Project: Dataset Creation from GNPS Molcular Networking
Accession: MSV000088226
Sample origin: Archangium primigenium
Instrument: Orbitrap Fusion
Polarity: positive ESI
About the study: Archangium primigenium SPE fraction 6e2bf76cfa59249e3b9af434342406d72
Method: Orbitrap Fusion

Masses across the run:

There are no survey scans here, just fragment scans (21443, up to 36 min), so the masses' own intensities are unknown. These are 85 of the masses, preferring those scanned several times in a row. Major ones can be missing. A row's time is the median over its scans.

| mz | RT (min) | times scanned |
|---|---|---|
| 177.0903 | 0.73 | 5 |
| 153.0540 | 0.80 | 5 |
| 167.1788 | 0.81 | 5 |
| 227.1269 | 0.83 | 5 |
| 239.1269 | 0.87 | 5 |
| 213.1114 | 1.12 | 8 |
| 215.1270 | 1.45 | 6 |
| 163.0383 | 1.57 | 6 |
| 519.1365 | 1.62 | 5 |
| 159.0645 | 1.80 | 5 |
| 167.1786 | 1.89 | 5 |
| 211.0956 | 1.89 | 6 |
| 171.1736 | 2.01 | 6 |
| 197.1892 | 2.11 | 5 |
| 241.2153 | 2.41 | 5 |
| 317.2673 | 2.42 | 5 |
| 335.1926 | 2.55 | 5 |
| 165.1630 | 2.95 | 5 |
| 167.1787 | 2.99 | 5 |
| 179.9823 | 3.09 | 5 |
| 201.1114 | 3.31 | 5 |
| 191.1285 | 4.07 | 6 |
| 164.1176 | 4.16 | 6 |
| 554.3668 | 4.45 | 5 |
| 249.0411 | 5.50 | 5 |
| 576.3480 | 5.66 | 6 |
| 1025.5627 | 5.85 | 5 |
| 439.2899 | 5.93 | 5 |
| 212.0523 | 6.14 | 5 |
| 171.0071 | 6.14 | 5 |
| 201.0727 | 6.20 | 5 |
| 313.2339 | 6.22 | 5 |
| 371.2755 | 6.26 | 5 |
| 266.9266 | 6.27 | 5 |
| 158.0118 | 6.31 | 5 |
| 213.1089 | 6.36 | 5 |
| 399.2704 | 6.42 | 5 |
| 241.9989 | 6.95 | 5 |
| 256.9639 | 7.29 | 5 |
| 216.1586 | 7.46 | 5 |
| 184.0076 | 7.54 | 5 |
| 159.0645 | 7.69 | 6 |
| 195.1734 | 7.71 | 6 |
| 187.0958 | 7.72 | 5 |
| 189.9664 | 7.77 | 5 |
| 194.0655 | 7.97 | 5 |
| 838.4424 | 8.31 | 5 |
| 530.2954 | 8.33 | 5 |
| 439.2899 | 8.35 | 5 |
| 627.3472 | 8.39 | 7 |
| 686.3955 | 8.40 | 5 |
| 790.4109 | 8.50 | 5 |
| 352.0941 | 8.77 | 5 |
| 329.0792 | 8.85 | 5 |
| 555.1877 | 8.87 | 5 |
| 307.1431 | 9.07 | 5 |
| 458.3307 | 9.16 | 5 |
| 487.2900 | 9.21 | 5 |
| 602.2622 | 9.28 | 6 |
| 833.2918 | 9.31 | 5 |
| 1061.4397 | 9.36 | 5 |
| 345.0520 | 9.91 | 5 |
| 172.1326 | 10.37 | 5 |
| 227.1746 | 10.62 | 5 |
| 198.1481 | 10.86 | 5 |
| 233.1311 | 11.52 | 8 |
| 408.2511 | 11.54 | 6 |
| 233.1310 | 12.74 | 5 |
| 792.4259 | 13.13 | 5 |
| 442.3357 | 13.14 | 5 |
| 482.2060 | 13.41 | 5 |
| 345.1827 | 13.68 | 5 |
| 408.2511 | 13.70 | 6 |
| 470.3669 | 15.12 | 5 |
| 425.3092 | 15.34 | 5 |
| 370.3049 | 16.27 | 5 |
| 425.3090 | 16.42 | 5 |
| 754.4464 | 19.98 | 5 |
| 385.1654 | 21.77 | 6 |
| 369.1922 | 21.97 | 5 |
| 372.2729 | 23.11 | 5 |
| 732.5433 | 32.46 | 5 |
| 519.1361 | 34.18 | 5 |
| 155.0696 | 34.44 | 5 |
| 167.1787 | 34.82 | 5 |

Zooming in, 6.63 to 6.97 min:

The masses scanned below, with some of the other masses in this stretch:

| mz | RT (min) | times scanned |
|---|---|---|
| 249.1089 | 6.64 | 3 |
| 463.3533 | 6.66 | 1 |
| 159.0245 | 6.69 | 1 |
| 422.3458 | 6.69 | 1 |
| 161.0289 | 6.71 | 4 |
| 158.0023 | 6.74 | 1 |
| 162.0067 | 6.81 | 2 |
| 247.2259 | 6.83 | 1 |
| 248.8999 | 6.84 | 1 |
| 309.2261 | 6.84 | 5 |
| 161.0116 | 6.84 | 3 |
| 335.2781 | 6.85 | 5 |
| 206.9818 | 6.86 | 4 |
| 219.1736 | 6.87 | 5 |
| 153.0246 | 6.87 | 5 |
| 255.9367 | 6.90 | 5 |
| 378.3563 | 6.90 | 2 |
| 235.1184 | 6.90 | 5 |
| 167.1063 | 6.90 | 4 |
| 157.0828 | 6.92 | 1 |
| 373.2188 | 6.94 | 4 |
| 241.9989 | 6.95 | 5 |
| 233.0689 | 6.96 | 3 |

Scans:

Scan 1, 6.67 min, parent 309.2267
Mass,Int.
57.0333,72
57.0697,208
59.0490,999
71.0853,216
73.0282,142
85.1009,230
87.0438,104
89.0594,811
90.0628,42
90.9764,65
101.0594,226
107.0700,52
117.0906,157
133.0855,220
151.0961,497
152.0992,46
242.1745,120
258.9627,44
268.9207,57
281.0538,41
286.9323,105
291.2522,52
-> C15H33O6+; most likely C15H32O6 as [M+H]+. No structure assigned. Class: Organooxygen compounds.
Assigned peaks:
- 57.0333: C3H5O+
- 57.0697: C4H9+
- 59.0490: C3H7O+
- 71.0853: C5H11+
- 73.0282: C3H5O2+
- 85.1009: C6H13+
- 87.0438: C4H7O2+
- 89.0594: C4H9O2+
- 101.0594: C5H9O2+
- 107.0700: C4H11O3+
- 117.0906: C6H13O2+
- 133.0855: C6H13O3+
- 151.0961: C6H15O4+

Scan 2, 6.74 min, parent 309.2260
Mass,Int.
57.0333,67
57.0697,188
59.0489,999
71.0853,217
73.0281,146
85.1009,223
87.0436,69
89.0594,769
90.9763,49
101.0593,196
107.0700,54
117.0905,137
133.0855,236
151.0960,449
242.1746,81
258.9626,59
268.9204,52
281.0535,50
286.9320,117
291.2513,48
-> C15H33O6+; most likely C15H32O6 as [M+H]+. No structure assigned. Class: Organooxygen compounds.
Assigned peaks:
- 57.0333: C3H5O+
- 57.0697: C4H9+
- 59.0489: C3H7O+
- 71.0853: C5H11+
- 73.0281: C3H5O2+
- 85.1009: C6H13+
- 87.0436: C4H7O2+
- 89.0594: C4H9O2+
- 101.0593: C5H9O2+
- 107.0700: C4H11O3+
- 117.0905: C6H13O2+
- 133.0855: C6H13O3+
- 151.0960: C6H15O4+

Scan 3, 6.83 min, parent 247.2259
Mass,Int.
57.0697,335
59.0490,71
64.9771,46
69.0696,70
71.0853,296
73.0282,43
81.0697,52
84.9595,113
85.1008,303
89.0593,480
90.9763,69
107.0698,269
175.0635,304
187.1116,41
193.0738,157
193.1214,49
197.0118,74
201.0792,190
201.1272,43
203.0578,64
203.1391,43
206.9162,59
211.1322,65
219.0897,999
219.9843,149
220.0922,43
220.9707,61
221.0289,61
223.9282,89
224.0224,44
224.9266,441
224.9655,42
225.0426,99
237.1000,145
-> Best ion formula, uncertain: C14H31O3+. This spectrum alone may not be enough to confirm it.

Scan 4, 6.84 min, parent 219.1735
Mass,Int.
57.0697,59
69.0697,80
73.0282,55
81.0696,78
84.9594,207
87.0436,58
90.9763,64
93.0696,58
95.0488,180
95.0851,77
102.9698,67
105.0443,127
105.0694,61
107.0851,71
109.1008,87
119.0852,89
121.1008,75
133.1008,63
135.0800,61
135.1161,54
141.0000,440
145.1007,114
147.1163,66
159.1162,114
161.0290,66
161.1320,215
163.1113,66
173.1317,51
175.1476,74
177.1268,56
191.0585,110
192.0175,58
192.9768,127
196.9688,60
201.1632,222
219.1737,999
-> Composition C15H23O+; not identified further.
Assigned peaks:
- 57.0697: C4H9+
- 69.0697: C5H9+
- 81.0696: C6H9+
- 93.0696: C7H9+
- 95.0488: C6H7O+
- 95.0851: C7H11+
- 105.0694: C8H9+
- 107.0851: C8H11+
- 109.1008: C8H13+
- 119.0852: C9H11+
- 121.1008: C9H13+
- 133.1008: C10H13+
- 135.0800: C9H11O+
- 135.1161: C10H15+
- 145.1007: C11H13+
- 147.1163: C11H15+
- 159.1162: C12H15+
- 161.1320: C12H17+
- 163.1113: C11H15O+
- 173.1317: C13H17+
- 175.1476: C13H19+
- 177.1268: C12H17O+
- 201.1632: C15H21+
- 219.1737: precursor

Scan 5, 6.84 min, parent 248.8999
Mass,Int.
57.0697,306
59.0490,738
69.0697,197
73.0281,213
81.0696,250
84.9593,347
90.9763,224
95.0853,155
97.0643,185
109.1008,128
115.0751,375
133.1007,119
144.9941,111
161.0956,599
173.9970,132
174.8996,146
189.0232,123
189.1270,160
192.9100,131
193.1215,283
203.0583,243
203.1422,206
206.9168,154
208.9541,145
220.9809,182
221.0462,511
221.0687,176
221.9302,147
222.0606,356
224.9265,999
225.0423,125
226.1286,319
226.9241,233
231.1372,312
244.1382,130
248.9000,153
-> Neutral losses: C2H2O3 to 174.8996.

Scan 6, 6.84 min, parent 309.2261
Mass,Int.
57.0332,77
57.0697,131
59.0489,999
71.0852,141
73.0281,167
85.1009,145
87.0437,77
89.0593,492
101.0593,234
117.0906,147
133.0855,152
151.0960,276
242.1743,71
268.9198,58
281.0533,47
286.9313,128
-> C15H33O6+; most likely C15H32O6 as [M+H]+. No structure assigned.
Assigned peaks:
- 57.0332: C3H5O+
- 57.0697: C4H9+
- 59.0489: C3H7O+
- 71.0852: C5H11+
- 73.0281: C3H5O2+
- 85.1009: C6H13+
- 87.0437: C4H7O2+
- 89.0593: C4H9O2+
- 101.0593: C5H9O2+
- 117.0906: C6H13O2+
- 133.0855: C6H13O3+
- 151.0960: C6H15O4+

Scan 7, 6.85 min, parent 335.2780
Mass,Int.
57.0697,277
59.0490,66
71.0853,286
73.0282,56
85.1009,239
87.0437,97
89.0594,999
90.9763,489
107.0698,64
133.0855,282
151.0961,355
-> [M+H]+ of C18H38O5; a weak lead is 2-[2-[2-(2-decoxyethoxy)ethoxy]ethoxy]ethanol, CCCCCCCCCCOCCOCCOCCOCCO or something close to it.
Assigned peaks:
- 57.0697: C4H9+
- 59.0490: C3H7O+
- 71.0853: C5H11+
- 73.0282: C3H5O2+
- 85.1009: C6H13+
- 87.0437: C4H7O2+
- 107.0698: C4H11O3+
- 151.0961: C6H15O4+

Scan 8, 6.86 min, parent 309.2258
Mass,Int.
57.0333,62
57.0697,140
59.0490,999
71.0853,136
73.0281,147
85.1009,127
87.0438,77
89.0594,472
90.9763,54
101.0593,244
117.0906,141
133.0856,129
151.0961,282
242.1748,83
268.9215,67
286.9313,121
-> C15H33O6+; most likely C15H32O6 as [M+H]+. No structure assigned. Class: Organooxygen compounds.
Assigned peaks:
- 57.0333: C3H5O+
- 57.0697: C4H9+
- 59.0490: C3H7O+
- 71.0853: C5H11+
- 73.0281: C3H5O2+
- 85.1009: C6H13+
- 87.0438: C4H7O2+
- 89.0594: C4H9O2+
- 101.0593: C5H9O2+
- 117.0906: C6H13O2+
- 133.0856: C6H13O3+
- 151.0961: C6H15O4+

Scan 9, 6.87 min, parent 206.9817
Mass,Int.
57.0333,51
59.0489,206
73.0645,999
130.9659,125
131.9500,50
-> Unassigned.

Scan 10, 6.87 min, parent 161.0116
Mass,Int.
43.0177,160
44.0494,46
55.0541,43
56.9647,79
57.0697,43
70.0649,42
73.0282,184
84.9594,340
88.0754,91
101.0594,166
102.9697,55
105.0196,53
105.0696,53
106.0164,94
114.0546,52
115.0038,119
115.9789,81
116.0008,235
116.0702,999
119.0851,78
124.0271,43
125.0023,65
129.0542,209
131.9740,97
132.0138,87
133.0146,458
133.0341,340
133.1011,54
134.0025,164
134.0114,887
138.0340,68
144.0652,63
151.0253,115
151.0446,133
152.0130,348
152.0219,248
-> Small ions: 73.0282 C3H5O2+, 43.0177 C2H3O+.

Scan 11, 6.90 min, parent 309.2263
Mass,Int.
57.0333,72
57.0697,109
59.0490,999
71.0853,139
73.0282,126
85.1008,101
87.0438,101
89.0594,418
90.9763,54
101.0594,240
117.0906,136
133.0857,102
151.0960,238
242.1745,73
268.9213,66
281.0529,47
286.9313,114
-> C15H33O6+; most likely C15H32O6 as [M+H]+. No structure assigned.
Assigned peaks:
- 57.0333: C3H5O+
- 57.0697: C4H9+
- 59.0490: C3H7O+
- 71.0853: C5H11+
- 73.0282: C3H5O2+
- 85.1008: C6H13+
- 87.0438: C4H7O2+
- 89.0594: C4H9O2+
- 101.0594: C5H9O2+
- 117.0906: C6H13O2+
- 133.0857: C6H13O3+
- 151.0960: C6H15O4+

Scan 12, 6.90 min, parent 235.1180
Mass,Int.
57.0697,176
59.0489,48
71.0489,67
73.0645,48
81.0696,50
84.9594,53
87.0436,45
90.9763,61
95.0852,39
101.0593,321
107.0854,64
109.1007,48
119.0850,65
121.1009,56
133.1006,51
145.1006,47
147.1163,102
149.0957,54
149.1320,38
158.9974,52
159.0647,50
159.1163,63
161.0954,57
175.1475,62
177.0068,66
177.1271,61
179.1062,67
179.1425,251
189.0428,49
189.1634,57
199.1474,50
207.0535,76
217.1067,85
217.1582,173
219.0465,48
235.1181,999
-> Best ion formula, uncertain: C11H15N4O2+. This spectrum alone may not be enough to confirm it.

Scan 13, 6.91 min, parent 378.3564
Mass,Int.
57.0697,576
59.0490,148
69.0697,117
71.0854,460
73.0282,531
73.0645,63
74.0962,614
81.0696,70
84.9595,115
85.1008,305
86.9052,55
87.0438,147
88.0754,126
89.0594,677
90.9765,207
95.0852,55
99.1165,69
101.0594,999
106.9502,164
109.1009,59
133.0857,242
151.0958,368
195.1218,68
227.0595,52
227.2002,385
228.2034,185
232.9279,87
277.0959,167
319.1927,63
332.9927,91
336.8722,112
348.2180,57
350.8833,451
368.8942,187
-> Best ion formula, uncertain: C21H48NO4+.
Assigned peaks:
- 57.0697: C4H9+
- 59.0490: C3H7O+
- 69.0697: C5H9+
- 71.0854: C5H11+
- 73.0282: C3H5O2+
- 73.0645: C4H9O+
- 81.0696: C6H9+
- 85.1008: C6H13+
- 87.0438: C4H7O2+
- 95.0852: C7H11+
- 99.1165: C7H15+
- 101.0594: C5H9O2+
- 109.1009: C8H13+
- 151.0958: C6H15O4+

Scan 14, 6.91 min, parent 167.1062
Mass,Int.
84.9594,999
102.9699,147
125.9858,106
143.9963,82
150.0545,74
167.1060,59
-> Best ion formula, uncertain: C10H15O2+. Much of the strong signal is not assigned to this ion.

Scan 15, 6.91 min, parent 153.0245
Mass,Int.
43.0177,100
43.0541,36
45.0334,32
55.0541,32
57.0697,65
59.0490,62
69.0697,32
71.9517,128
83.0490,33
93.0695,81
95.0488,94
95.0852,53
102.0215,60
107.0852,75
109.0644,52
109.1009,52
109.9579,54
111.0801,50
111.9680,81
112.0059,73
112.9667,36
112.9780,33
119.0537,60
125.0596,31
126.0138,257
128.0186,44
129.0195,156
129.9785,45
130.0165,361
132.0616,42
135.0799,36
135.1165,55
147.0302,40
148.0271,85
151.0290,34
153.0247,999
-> Neutral losses: HCN to 126.0138.

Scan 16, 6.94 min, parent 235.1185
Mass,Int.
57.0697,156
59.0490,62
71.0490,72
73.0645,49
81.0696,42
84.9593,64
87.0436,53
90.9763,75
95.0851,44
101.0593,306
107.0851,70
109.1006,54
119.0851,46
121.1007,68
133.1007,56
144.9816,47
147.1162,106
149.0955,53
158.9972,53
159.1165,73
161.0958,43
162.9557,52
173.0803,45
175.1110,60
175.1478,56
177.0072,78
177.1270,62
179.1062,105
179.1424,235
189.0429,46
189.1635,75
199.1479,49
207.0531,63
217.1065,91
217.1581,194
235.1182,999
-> Small ions: 173.0803 C8H13O4+, 159.1165 C12H15+, 133.1007 C10H13+, 119.0851 C9H11+, 109.1006 C8H13+, 107.0851 C8H11+, 101.0593 C5H9O2+, 95.0851 C7H11+, 87.0436 C4H7O2+, 81.0696 C6H9+, 73.0645 C4H9O+, 71.0490 C4H7O+, 59.0490 C3H7O+, 57.0697 C4H9+.

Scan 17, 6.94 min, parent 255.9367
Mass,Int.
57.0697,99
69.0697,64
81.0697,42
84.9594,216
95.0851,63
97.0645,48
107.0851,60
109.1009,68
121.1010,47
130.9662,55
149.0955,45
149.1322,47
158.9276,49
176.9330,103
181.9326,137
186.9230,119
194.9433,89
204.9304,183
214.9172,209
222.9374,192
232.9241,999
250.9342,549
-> Reads as inorganic or metal-containing ion.

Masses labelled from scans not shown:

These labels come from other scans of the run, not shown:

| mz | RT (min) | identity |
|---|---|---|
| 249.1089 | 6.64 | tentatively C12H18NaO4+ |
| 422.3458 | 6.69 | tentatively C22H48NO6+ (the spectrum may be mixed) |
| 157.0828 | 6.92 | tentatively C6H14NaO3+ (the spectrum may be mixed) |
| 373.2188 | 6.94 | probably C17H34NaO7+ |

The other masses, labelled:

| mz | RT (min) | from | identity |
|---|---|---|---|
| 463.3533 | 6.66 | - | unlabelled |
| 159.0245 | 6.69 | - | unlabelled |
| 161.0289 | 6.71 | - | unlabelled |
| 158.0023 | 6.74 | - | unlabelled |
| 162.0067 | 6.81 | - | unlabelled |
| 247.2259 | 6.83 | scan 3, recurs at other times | tentatively C14H31O3+ (perhaps background, or a peak's tail) |
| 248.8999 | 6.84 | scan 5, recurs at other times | unlabelled (perhaps background, or a peak's tail) |
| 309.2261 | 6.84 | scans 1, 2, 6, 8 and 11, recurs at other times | probably C15H32O6 [M+H]+ (perhaps background, or a peak's tail) |
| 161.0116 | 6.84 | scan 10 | unlabelled |
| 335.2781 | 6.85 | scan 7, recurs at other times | tentatively 2-[2-[2-(2-decoxyethoxy)ethoxy]ethoxy]ethanol or an isomer, C18H38O5 [M+H]+, usually a lab contaminant (perhaps background, or a peak's tail) |
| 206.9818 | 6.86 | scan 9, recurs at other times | unlabelled (perhaps background, or a peak's tail) |
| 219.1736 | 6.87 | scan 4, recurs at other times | C15H23O+ (perhaps background, or a peak's tail) |
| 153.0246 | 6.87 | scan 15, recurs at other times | unlabelled (perhaps background, or a peak's tail) |
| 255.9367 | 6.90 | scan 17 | probably an inorganic or metal-containing ion |
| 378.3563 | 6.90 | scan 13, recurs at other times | tentatively C21H48NO4+ (perhaps background, or a peak's tail) |
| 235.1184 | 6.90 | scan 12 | tentatively C11H15N4O2+ |
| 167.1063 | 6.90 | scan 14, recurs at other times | tentatively C10H15O2+ (the spectrum may be mixed) (perhaps background, or a peak's tail) |
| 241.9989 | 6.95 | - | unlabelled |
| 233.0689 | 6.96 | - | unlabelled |